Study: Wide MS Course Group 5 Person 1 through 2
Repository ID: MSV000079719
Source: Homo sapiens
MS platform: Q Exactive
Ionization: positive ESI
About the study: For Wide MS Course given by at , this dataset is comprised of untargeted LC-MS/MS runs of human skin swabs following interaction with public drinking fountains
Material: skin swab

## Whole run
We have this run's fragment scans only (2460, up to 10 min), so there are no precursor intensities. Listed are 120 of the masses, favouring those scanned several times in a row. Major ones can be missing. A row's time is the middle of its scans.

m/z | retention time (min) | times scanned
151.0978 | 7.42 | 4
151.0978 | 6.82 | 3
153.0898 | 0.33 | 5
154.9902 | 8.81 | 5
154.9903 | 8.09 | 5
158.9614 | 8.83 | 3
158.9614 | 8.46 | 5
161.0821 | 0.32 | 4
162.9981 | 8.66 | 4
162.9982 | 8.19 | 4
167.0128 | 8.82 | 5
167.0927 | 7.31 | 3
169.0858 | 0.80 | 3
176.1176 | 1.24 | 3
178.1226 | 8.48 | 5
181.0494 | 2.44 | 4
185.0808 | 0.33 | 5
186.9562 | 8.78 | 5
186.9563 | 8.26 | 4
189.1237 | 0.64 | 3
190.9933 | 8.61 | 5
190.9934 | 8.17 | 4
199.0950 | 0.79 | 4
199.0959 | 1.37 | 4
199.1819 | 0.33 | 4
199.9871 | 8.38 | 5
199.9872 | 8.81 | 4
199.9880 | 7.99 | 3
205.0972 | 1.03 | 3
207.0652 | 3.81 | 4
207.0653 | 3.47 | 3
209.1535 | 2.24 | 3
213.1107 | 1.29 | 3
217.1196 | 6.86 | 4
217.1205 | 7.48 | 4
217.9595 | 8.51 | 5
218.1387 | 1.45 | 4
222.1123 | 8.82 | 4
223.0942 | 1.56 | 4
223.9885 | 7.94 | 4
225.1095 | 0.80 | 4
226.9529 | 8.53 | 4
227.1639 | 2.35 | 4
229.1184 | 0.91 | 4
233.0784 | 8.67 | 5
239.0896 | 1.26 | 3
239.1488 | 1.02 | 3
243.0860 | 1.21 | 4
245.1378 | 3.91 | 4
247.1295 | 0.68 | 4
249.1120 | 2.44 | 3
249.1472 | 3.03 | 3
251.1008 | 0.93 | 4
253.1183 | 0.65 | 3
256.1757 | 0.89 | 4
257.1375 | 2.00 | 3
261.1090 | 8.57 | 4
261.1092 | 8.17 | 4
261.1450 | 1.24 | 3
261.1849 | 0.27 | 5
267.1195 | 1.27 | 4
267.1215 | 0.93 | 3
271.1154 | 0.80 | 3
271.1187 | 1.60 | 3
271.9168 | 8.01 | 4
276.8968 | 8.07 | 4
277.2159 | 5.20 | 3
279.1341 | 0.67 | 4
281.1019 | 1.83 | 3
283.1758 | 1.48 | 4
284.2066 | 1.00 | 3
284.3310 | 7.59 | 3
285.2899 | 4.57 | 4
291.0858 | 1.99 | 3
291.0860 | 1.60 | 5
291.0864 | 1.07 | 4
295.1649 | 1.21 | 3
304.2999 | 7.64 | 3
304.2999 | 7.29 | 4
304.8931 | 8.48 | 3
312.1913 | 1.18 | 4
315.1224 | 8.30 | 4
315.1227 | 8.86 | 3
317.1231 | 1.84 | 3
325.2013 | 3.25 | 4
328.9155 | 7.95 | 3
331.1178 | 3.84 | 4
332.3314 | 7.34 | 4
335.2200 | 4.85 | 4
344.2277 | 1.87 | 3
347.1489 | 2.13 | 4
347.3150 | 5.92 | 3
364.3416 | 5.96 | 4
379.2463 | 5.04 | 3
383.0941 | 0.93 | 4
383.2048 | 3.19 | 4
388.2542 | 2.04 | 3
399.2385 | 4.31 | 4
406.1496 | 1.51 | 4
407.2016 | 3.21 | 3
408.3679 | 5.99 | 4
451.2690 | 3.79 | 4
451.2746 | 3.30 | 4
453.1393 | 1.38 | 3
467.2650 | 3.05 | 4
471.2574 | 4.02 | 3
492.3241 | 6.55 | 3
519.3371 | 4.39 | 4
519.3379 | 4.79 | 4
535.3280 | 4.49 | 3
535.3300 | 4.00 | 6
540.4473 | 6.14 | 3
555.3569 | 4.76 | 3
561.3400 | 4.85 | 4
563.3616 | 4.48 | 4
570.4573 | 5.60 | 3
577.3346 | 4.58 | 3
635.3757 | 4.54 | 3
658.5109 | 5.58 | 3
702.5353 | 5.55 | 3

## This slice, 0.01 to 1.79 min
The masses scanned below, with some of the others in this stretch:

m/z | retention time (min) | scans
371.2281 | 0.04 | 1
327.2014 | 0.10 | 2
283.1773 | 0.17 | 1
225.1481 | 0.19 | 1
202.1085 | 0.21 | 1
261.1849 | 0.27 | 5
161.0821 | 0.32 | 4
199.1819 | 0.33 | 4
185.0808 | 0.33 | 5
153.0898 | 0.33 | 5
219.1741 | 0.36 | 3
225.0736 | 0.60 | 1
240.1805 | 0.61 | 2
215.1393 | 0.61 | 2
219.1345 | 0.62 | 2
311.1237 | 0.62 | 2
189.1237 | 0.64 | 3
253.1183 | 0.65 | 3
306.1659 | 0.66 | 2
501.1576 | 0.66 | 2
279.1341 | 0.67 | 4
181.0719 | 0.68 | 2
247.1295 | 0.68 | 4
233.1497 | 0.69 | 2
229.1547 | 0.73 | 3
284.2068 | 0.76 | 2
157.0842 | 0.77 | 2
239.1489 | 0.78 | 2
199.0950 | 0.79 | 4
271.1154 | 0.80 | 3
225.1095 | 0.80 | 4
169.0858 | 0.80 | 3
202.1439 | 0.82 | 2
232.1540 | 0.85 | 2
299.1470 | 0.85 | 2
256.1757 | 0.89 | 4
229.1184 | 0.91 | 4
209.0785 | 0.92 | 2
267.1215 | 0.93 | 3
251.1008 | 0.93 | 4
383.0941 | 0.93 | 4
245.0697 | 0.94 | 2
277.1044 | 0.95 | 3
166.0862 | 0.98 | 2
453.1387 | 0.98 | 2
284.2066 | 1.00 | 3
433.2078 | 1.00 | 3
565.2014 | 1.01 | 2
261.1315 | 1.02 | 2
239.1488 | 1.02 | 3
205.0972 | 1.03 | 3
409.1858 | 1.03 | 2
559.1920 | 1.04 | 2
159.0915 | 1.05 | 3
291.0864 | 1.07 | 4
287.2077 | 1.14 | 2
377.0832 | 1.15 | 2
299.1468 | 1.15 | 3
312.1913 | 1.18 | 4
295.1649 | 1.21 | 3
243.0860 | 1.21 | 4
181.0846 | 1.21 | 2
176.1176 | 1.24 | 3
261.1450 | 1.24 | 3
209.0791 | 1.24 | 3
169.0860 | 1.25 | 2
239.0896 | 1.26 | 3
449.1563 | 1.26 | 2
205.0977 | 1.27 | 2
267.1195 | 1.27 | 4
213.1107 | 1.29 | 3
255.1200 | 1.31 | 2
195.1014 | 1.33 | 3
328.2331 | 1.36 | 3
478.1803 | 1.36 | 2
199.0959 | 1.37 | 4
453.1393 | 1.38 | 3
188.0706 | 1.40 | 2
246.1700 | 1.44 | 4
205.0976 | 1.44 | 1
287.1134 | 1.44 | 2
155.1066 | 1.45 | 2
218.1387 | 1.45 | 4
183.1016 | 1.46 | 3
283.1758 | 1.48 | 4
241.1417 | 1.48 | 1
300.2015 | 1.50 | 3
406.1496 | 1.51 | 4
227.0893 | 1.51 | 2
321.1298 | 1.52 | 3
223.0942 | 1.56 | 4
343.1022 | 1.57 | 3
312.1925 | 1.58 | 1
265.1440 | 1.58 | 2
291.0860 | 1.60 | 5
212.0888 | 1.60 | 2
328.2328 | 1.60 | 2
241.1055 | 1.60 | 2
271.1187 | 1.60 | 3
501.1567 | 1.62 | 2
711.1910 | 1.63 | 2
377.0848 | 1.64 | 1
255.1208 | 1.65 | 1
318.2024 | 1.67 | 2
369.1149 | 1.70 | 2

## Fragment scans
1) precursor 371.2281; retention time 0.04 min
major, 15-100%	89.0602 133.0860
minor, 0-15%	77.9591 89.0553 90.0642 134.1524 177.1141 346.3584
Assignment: Fragments with one fitting formula: 89.0602 C4H9O2+. Formula candidates: C16H35O9+, score 0.24; C17H31N4O5+, score 0.22. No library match.

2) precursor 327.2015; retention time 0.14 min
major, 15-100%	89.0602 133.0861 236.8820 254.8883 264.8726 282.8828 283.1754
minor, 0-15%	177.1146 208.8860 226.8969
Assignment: Peaks explained: 283.1754 C12H27O7+, 133.0861 C6H13O3+, 89.0602 C4H9O2+. Composition C14H31O8+; not identified further. Some main peaks are unassigned, so the spectrum may be mixed.

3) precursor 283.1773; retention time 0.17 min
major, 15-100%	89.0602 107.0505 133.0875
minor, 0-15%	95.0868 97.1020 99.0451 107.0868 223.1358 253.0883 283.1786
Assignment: Fragments with one fitting formula: 97.1020 C7H13+, 89.0602 C4H9O2+. No formula scored well. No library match.

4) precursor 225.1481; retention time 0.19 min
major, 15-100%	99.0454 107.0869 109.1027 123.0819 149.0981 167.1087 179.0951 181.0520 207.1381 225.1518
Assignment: Losses from the precursor: H2O to 207.1381. Composition C13H21O3+; not identified further.

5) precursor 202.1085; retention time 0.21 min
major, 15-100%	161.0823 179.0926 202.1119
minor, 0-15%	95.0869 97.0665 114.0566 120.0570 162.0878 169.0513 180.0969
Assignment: Composition C10H12N5+; not identified further.

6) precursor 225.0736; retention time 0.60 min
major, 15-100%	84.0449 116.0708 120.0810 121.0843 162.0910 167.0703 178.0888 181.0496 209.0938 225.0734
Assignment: Fragments with one fitting formula: 120.0810 C8H10N+, 116.0708 C5H10NO2+, 84.0449 C4H6NO+. No formula scored well. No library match.

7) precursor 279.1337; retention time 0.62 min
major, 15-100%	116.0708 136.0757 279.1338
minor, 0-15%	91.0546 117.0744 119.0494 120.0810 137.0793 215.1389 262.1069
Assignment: Fragment formulas: 262.1069 C14H16NO4+, 136.0757 C8H10NO+, 120.0810 C8H10N+, 119.0494 C8H7O+, 116.0708 C5H10NO2+, 91.0546 C7H7+. tyrosyl-proline, C14H18N2O4, [M+H]+, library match (level 2). SMILES NC(Cc1ccc(O)cc1)C(=O)N1CCCC1C(=O)O. Class: Carboxylic acids and derivatives.

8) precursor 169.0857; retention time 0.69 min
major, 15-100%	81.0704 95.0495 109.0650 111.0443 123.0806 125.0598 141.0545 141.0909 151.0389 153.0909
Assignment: Peaks explained: 141.0909 C8H13O2+, 125.0598 C7H9O2+, 111.0443 C6H7O2+, 109.0650 C7H9O+, 95.0495 C6H7O+, 81.0704 C6H9+. Level 4: C9H13O3+.

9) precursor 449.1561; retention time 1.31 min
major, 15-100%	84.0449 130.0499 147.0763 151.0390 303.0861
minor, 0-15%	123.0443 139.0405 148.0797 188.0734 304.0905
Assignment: Assigned ions: 303.0861 C16H15O6+, 151.0390 C8H7O3+, 147.0763 C5H11N2O3+, 130.0499 C5H8NO3+. C21H25N2O9+; most likely C21H24N2O9 as [M+H]+. No structure assigned.
Chance of each structure for C21H24N2O9 [M+H]+:
  NC(=O)CCC(NCc1c(O)cc(O)c2c1OC(c1ccc(O)c(O)c1)C(O)C2)C(=O)O (in silico) 15%
  other 85%

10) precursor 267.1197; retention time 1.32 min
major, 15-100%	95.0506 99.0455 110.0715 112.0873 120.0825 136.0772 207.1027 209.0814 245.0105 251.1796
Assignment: No formula scored well. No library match.

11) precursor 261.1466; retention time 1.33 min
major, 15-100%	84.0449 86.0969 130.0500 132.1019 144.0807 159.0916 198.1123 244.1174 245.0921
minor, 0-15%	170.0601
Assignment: Fragments with one fitting formula: 86.0969 C5H12N+, 84.0449 C4H6NO+. No formula scored well. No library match.

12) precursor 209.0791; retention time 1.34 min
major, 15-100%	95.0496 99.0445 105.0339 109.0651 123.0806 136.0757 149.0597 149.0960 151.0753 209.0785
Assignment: Fragments with one fitting formula: 109.0651 C7H9O+, 99.0445 C5H7O2+, 95.0496 C6H7O+. No formula scored well. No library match.

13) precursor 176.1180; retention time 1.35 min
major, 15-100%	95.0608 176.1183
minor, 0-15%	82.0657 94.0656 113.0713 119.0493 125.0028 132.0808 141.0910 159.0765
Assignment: Fragments: 132.0808 C9H10N+, 95.0608 C5H7N2+, 94.0656 C6H8N+, 82.0657 C5H8N+. C10H14N3+; most likely C10H13N3 as [M+H]+. No structure assigned.

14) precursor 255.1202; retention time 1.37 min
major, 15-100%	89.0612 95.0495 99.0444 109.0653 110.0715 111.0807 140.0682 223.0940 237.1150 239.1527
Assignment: Losses from the precursor: CH4O to 223.0940. Fragments with one fitting formula: 111.0807 C7H11O+, 99.0444 C5H7O2+. No formula scored well. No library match.

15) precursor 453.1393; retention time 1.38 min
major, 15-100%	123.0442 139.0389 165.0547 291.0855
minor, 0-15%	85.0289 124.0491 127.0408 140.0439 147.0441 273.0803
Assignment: Losses from the precursor: C6H10O5 to 291.0855. Peaks explained: 291.0855 C15H15O6+, 165.0547 C9H9O3+, 147.0441 C9H7O2+, 139.0389 C7H7O3+, 123.0442 C7H7O2+, 85.0289 C4H5O2+. [M+H]+ of C21H24O11; a weak lead is Catechin 7-O-glucopyranoside, OCC1OC(Oc2cc(O)c3c(c2)OC(c2ccc(O)c(O)c2)C(O)C3)C(O)C(O)C1O or something close to it. Likely class: Flavonoids.

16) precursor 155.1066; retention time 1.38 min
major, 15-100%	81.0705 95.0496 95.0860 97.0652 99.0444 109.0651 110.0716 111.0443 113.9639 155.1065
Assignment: Losses from the precursor: C2H6O to 109.0651, C4H8 to 99.0444, C2H4O2 to 95.0860. C9H15O2+; most likely C9H14O2 as [M+H]+. No structure assigned.

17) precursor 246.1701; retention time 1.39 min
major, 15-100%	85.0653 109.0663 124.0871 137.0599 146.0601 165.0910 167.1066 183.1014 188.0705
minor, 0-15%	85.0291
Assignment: Assigned ions: 183.1014 C10H15O3+, 167.1066 C10H15O2+, 165.0910 C10H13O2+, 85.0653 C5H9O+, 85.0291 C4H5O2+. Ion formula probably C12H24NO4+.

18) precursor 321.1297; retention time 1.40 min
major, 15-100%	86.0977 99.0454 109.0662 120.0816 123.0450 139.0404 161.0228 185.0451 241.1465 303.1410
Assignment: Fragments with one fitting formula: 123.0450 C7H7O2+, 120.0816 C8H10N+. No formula scored well. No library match.

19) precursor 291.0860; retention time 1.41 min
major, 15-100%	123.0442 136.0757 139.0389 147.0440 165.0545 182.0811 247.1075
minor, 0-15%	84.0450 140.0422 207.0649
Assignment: [M+H]+ of C15H14O6; best candidate, uncertain: epicatechin, Oc1cc(O)c2c(c1)OC(c1ccc(O)c(O)c1)C(O)C2.
Chance of each structure for C15H14O6 [M+H]+:
  epicatechin, Oc1cc(O)c2c(c1)OC(c1ccc(O)c(O)c1)C(O)C2 61%
  Oc1cc(O)c(CC2OC2c2ccc(O)c(O)c2)c(O)c1 3%
  2-(2,3-dihydroxyphenyl)-3,4-dihydro-2H-chromene-3,5,7-triol, Oc1cc(O)c2c(c1)OC(c1cccc(O)c1O)C(O)C2 3%
  other 33%

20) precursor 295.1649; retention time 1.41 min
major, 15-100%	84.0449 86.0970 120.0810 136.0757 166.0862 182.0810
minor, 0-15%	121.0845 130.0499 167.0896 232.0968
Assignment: Assigned ions: 120.0810 C8H10N+, 86.0970 C5H12N+. C15H23N2O4+; most likely C15H22N2O4 as [M+H]+. No structure assigned. Likely class: Carboxylic acids and derivatives.
Chance of each structure for C15H22N2O4 [M+H]+:
  H-Leu-Tyr-OH, CC(C)CC(N)C(=O)NC(Cc1ccc(O)cc1)C(=O)O 19%
  Ile-Tyr, CCC(C)C(N)C(=O)NC(Cc1ccc(O)cc1)C(=O)O 6%
  other 75%

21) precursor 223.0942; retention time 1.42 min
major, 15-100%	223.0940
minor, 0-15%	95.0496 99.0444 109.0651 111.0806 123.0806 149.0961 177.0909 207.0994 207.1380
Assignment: Fragment formulas: 149.0961 C10H13O+, 95.0496 C6H7O+. C10H16NaO4+; most likely C10H16O4 as [M+Na]+. No structure assigned.

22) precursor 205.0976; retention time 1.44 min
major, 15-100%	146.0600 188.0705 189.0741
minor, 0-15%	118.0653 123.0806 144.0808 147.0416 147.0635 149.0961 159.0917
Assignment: Peaks explained: 188.0705 C11H10NO2+, 146.0600 C9H8NO+. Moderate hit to Tryptophan, NC(Cc1c[nH]c2ccccc12)C(=O)O; C11H12N2O2 as [M+H]+. The formula is firmer than the structure. Could also be O=C(O)CNCc1c[nH]c2ccccc12.

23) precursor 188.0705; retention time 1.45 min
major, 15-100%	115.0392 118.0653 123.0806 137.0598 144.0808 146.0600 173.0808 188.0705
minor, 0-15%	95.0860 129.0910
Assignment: Comes out with scan 22, and the two masses fit one molecule, C11H12N2O2, as [M+H]+ there and [M+H-NH3]+ here. So this ion is probably C11H10NO2+.

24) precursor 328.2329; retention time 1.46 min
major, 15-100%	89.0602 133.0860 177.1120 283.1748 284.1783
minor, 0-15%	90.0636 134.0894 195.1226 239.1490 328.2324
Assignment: Losses from the precursor: C2H7N to 283.1748. Assigned product ions: 283.1748 C12H27O7+, 89.0602 C4H9O2+. [M+NH4]+ of C14H30O7; best candidate, uncertain: CCOCCOCCOCCOCCOCCOCCO.
Chance of each structure for C14H30O7 [M+NH4]+:
  CCOCCOCCOCCOCCOCCOCCO 62%
  other 38%

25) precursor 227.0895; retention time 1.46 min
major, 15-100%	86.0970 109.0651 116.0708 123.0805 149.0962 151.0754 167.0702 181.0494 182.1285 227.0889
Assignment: Fragments with one fitting formula: 116.0708 C5H10NO2+. No formula scored well. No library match.

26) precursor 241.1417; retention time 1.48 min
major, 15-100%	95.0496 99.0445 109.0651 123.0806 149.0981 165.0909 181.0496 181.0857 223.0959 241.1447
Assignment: No formula scored well. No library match. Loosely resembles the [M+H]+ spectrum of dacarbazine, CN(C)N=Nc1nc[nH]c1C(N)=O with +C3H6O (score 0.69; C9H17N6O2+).

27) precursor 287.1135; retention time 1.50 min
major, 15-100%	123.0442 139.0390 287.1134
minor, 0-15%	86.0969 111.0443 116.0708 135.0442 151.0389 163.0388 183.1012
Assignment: Formula candidates: C14H15N4O3+, score 0.54. The first would be C14H14N4O3 as [M+H]+. Under C14H15N4O3+: assigned ions: 163.0388 C9H7O3+, 139.0390 C7H7O3+, 135.0442 C8H7O2+, 123.0442 C7H7O2+. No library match.

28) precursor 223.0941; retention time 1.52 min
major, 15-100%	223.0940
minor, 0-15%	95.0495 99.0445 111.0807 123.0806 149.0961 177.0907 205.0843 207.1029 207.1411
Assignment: Losses from the precursor: H2O to 205.0843. Assigned product ions: 205.0843 C10H14NaO3+, 149.0961 C10H13O+, 111.0807 C7H11O+, 99.0445 C5H7O2+. Ion formula probably C10H16NaO4+.

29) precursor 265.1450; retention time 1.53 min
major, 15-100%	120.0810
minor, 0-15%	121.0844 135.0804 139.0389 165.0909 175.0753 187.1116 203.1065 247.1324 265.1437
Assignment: Fragments with one fitting formula: 120.0810 C8H10N+. No formula scored well. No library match.

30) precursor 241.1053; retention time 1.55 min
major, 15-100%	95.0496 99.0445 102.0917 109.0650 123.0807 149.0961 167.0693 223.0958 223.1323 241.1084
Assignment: Losses from the precursor: H2O to 223.0958. Fragments with one fitting formula: 109.0650 C7H9O+, 102.0917 C5H12NO+, 99.0445 C5H7O2+. No formula scored well. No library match. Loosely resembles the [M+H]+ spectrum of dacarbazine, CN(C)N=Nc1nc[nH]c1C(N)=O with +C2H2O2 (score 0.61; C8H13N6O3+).

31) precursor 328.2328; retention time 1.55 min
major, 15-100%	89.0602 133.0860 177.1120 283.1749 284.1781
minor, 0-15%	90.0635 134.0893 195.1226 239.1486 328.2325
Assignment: Losses from the precursor: C2H7N to 283.1749. Assigned ions: 283.1749 C12H27O7+, 177.1120 C8H17O4+, 133.0860 C6H13O3+, 89.0602 C4H9O2+. [M+NH4]+ of C14H30O7; best candidate, uncertain: CCOCCOCCOCCOCCOCCOCCO.
Chance of each structure for C14H30O7 [M+NH4]+:
  CCOCCOCCOCCOCCOCCOCCO 62%
  other 38%

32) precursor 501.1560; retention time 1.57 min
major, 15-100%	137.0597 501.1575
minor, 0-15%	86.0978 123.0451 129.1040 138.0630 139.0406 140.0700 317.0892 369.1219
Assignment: [M+Na]+ of C20H30O13; a weak lead is Kelampayoside A, COc1cc(OC2OC(COC3OCC(O)(CO)C3O)C(O)C(O)C2O)cc(OC)c1OC or something close to it. A better scan would help confirm this.
Chance of each structure for C20H30O13 [M+Na]+:
  Kelampayoside A, COc1cc(OC2OC(COC3OCC(O)(CO)C3O)C(O)C(O)C2O)cc(OC)c1OC 13%
  COc1cc(OC2OC(COC3OCC(O)C(O)C3O)C(O)C(O)C2O)cc(OC)c1OC 4%
  other 83%

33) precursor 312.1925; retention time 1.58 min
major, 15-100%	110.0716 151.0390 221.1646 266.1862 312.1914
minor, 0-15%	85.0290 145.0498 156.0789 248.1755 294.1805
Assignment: Fragments with one fitting formula: 85.0290 C4H5O2+. No formula scored well. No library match.

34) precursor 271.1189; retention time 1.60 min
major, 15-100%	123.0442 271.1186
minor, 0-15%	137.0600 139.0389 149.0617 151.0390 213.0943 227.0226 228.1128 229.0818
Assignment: Losses from the precursor: HNCO to 228.1128. Formula candidates: C14H15N4O2+, score 0.36. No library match.

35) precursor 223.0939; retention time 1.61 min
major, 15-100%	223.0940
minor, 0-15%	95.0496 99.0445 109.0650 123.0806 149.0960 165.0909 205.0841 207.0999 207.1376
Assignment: Losses from the precursor: H2O to 205.0841. Assigned product ions: 149.0960 C10H13O+, 99.0445 C5H7O2+, 95.0496 C6H7O+. Ion formula probably C10H16NaO4+.

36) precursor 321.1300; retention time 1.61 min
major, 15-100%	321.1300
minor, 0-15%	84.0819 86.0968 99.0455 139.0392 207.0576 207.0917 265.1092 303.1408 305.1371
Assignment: Fragments with one fitting formula: 139.0392 C7H7O3+, 86.0968 C5H12N+. No formula scored well. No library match.

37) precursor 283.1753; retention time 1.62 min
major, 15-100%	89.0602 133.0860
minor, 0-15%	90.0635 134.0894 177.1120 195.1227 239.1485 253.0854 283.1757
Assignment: Assigned product ions: 177.1120 C8H17O4+, 133.0860 C6H13O3+, 89.0602 C4H9O2+. [M+H]+ of Hexaethylene glycol (C12H26O7); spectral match. OCCOCCOCCOCCOCCOCCO

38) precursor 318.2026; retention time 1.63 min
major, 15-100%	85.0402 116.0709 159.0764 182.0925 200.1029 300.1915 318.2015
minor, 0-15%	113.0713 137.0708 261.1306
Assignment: Losses from the precursor: H2O to 300.1915. Peaks explained: 200.1029 C8H14N3O3+, 116.0709 C5H10NO2+, 85.0402 C3H5N2O+. Ion formula probably C14H28N3O5+.

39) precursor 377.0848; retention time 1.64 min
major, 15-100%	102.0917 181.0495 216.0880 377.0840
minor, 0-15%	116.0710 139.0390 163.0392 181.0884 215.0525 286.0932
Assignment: Fragments with one fitting formula: 116.0710 C5H10NO2+, 102.0917 C5H12NO+. No formula scored well. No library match.

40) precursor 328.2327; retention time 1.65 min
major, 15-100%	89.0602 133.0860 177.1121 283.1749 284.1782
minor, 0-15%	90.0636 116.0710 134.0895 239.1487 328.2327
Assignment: Losses from the precursor: C2H7N to 283.1749. Assigned ions: 283.1749 C12H27O7+, 133.0860 C6H13O3+, 89.0602 C4H9O2+. [M+NH4]+ of C14H30O7; best candidate, uncertain: CCOCCOCCOCCOCCOCCOCCO. Likely class: Organooxygen compounds.
Chance of each structure for C14H30O7 [M+NH4]+:
  CCOCCOCCOCCOCCOCCOCCO 62%
  other 38%

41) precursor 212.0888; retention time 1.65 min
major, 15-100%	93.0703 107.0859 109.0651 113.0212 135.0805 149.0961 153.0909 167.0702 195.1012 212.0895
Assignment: Fragment formulas: 113.0212 C3H6NaO3+, 109.0651 C7H9O+, 107.0859 C8H11+, 93.0703 C7H9+. Ion formula probably C8H15NNaO4+.

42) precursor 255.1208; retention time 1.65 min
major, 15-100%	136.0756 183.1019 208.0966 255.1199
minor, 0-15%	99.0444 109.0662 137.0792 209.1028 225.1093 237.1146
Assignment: Fragments with one fitting formula: 99.0444 C5H7O2+. No formula scored well. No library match.

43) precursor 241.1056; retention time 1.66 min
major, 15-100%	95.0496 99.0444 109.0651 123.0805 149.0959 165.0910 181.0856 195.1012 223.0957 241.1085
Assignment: Losses from the precursor: H2O to 223.0957, CH2O2 to 195.1012, C2H4O2 to 181.0856. Assigned ions: 223.0957 C12H15O4+, 109.0651 C7H9O+, 99.0444 C5H7O2+, 95.0496 C6H7O+. Ion formula probably C12H17O5+.

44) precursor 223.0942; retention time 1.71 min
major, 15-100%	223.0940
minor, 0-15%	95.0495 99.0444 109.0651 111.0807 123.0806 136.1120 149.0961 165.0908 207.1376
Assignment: Assigned product ions: 165.0908 C10H13O2+, 149.0961 C10H13O+, 111.0807 C7H11O+, 99.0444 C5H7O2+. C10H16NaO4+; most likely C10H16O4 as [M+Na]+. No structure assigned.

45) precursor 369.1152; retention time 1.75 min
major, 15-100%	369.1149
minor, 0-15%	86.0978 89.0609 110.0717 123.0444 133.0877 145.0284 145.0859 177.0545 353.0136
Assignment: Fragments with one fitting formula: 123.0444 C7H7O2+. No formula scored well. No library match.

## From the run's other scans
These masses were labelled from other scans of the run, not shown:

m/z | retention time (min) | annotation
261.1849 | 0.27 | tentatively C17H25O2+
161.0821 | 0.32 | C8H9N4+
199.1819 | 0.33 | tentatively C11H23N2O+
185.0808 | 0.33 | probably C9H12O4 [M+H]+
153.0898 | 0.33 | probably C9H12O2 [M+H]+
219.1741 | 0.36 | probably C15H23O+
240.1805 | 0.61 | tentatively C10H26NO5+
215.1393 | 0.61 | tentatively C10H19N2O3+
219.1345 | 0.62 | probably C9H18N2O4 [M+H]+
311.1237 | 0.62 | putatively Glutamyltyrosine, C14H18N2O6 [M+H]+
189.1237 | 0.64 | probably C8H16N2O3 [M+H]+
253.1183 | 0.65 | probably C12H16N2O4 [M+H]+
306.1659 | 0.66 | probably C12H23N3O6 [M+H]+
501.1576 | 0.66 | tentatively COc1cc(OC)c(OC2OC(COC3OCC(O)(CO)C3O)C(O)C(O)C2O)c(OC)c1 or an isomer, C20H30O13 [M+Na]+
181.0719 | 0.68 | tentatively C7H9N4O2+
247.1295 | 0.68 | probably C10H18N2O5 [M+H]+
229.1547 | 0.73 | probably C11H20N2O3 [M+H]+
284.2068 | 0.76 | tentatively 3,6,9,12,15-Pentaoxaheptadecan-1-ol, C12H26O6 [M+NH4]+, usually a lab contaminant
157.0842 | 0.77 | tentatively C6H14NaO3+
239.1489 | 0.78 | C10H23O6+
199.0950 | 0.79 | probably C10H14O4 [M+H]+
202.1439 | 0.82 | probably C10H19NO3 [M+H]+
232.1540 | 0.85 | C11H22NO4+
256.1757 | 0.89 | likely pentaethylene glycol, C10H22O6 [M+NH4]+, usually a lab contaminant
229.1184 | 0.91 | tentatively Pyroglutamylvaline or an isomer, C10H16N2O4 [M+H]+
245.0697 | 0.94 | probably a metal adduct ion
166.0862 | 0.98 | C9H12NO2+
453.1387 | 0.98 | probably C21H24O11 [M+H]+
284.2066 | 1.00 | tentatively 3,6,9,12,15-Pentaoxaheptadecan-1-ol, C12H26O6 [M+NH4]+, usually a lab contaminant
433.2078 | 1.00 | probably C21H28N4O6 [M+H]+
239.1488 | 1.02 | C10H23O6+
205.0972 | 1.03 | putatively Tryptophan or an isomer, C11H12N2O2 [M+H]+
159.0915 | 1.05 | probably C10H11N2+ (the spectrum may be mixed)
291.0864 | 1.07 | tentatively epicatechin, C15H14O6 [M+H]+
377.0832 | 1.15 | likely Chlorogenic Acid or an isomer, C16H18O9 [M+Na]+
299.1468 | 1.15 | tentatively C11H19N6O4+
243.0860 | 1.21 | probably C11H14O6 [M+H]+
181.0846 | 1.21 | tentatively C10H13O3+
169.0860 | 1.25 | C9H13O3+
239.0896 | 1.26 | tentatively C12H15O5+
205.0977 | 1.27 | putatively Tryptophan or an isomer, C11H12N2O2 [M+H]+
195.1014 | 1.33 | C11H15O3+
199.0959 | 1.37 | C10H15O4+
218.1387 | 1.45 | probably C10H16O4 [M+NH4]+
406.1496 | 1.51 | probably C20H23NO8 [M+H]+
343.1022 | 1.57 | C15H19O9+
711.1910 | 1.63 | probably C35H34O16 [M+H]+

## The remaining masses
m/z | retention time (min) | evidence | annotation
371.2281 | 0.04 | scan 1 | unknown
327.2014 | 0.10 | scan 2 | probably C14H31O8+ (the spectrum may be mixed)
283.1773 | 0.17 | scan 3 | unknown
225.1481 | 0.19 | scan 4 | probably C13H21O3+
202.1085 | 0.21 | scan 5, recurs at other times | C10H12N5+ (perhaps background, or a peak's tail)
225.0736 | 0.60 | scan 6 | unknown
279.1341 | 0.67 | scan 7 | putatively tyrosyl-proline, C14H18N2O4 [M+H]+
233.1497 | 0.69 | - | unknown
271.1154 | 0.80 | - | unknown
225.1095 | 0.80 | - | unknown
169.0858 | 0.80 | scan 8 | C9H13O3+
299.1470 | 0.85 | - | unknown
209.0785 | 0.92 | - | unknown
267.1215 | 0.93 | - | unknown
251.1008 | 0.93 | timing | probably [M+Na]+ of the molecule that gives 229.1184 (tentatively Pyroglutamylvaline or an isomer)
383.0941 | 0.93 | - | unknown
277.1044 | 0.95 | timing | probably [M+K]+ of the molecule that gives 256.1757 (likely pentaethylene glycol), usually a lab contaminant
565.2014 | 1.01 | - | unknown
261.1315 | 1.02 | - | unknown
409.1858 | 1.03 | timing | probably [2M+H]+ of the molecule that gives 205.0972 (putatively Tryptophan or an isomer)
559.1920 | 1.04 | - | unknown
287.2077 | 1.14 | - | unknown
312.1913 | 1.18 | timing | probably [M+NH4]+ of the molecule that gives 295.1649 (C15H22N2O4)
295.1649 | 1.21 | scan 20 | probably C15H22N2O4 [M+H]+
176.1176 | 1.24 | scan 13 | probably C10H13N3 [M+H]+
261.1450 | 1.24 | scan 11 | unknown
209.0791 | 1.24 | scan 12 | unknown
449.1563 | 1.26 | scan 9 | probably C21H24N2O9 [M+H]+
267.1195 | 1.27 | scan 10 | unknown
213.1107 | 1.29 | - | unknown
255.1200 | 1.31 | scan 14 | unknown
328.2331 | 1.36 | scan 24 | tentatively CCOCCOCCOCCOCCOCCOCCO, C14H30O7 [M+NH4]+, usually a lab contaminant
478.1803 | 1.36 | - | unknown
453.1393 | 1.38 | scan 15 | tentatively Catechin 7-O-glucopyranoside or an isomer, C21H24O11 [M+H]+
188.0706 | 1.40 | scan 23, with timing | probably [M+H-NH3]+ of the molecule that gives 205.0976 (tentatively Tryptophan or an isomer)
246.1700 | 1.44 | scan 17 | tentatively C12H24NO4+
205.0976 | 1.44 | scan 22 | tentatively Tryptophan or an isomer, C11H12N2O2 [M+H]+
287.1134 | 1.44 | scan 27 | unknown
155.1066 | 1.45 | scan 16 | probably C9H14O2 [M+H]+
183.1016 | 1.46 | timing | probably [M+H-H2O]+ of the molecule that gives 218.1387 (C10H16O4)
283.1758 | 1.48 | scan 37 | putatively Hexaethylene glycol, C12H26O7 [M+H]+, usually a lab contaminant
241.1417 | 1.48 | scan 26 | unknown
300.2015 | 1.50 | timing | probably [M+NH4]+ of the molecule that gives 283.1758 (putatively Hexaethylene glycol), usually a lab contaminant
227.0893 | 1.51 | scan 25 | unknown
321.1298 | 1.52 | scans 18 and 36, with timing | probably [M+K]+ of the molecule that gives 283.1758 (putatively Hexaethylene glycol), usually a lab contaminant
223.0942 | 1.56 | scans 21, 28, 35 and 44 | probably C10H16O4 [M+Na]+
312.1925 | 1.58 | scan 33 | unknown
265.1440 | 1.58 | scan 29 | unknown
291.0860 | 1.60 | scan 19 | tentatively epicatechin, C15H14O6 [M+H]+
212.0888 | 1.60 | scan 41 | tentatively C8H15NNaO4+
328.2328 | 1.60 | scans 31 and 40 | tentatively CCOCCOCCOCCOCCOCCOCCO, C14H30O7 [M+NH4]+, usually a lab contaminant
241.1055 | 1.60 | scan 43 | tentatively C12H17O5+
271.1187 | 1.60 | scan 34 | unknown
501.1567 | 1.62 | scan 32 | tentatively Kelampayoside A or an isomer, C20H30O13 [M+Na]+
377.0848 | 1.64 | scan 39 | unknown
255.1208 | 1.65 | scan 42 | unknown
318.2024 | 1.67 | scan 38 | tentatively C14H28N3O5+
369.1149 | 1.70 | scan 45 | unknown

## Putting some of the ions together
- At 0.89 min, 2 masses probably come from one molecule, likely pentaethylene glycol (C10H22O6), usually a lab contaminant: 256.1757 [M+NH4]+ and 277.1044 [M+K]+.
- At 0.91 min, 2 masses probably come from one molecule, tentatively Pyroglutamylvaline or an isomer (C10H16N2O4): 229.1184 [M+H]+ and 251.1008 [M+Na]+.
- At 1.03 min, 2 masses probably come from one molecule, putatively Tryptophan or an isomer (C11H12N2O2): 205.0972 [M+H]+ and 409.1858 [2M+H]+.
- At 1.21 min, 2 masses probably come from one molecule, C15H22N2O4: 295.1649 [M+H]+ and 312.1913 [M+NH4]+.
- At 1.44 min, 2 masses probably come from one molecule, tentatively Tryptophan or an isomer (C11H12N2O2): 205.0976 [M+H]+ and 188.0706 [M+H-NH3]+.
- At 1.45 min, 2 masses probably come from one molecule, C10H16O4: 218.1387 [M+NH4]+ and 183.1016 [M+H-H2O]+.
- At 1.48 min, 3 masses probably come from one molecule, putatively Hexaethylene glycol (C12H26O7), usually a lab contaminant: 283.1758 [M+H]+, 300.2015 [M+NH4]+ and 321.1298 [M+K]+.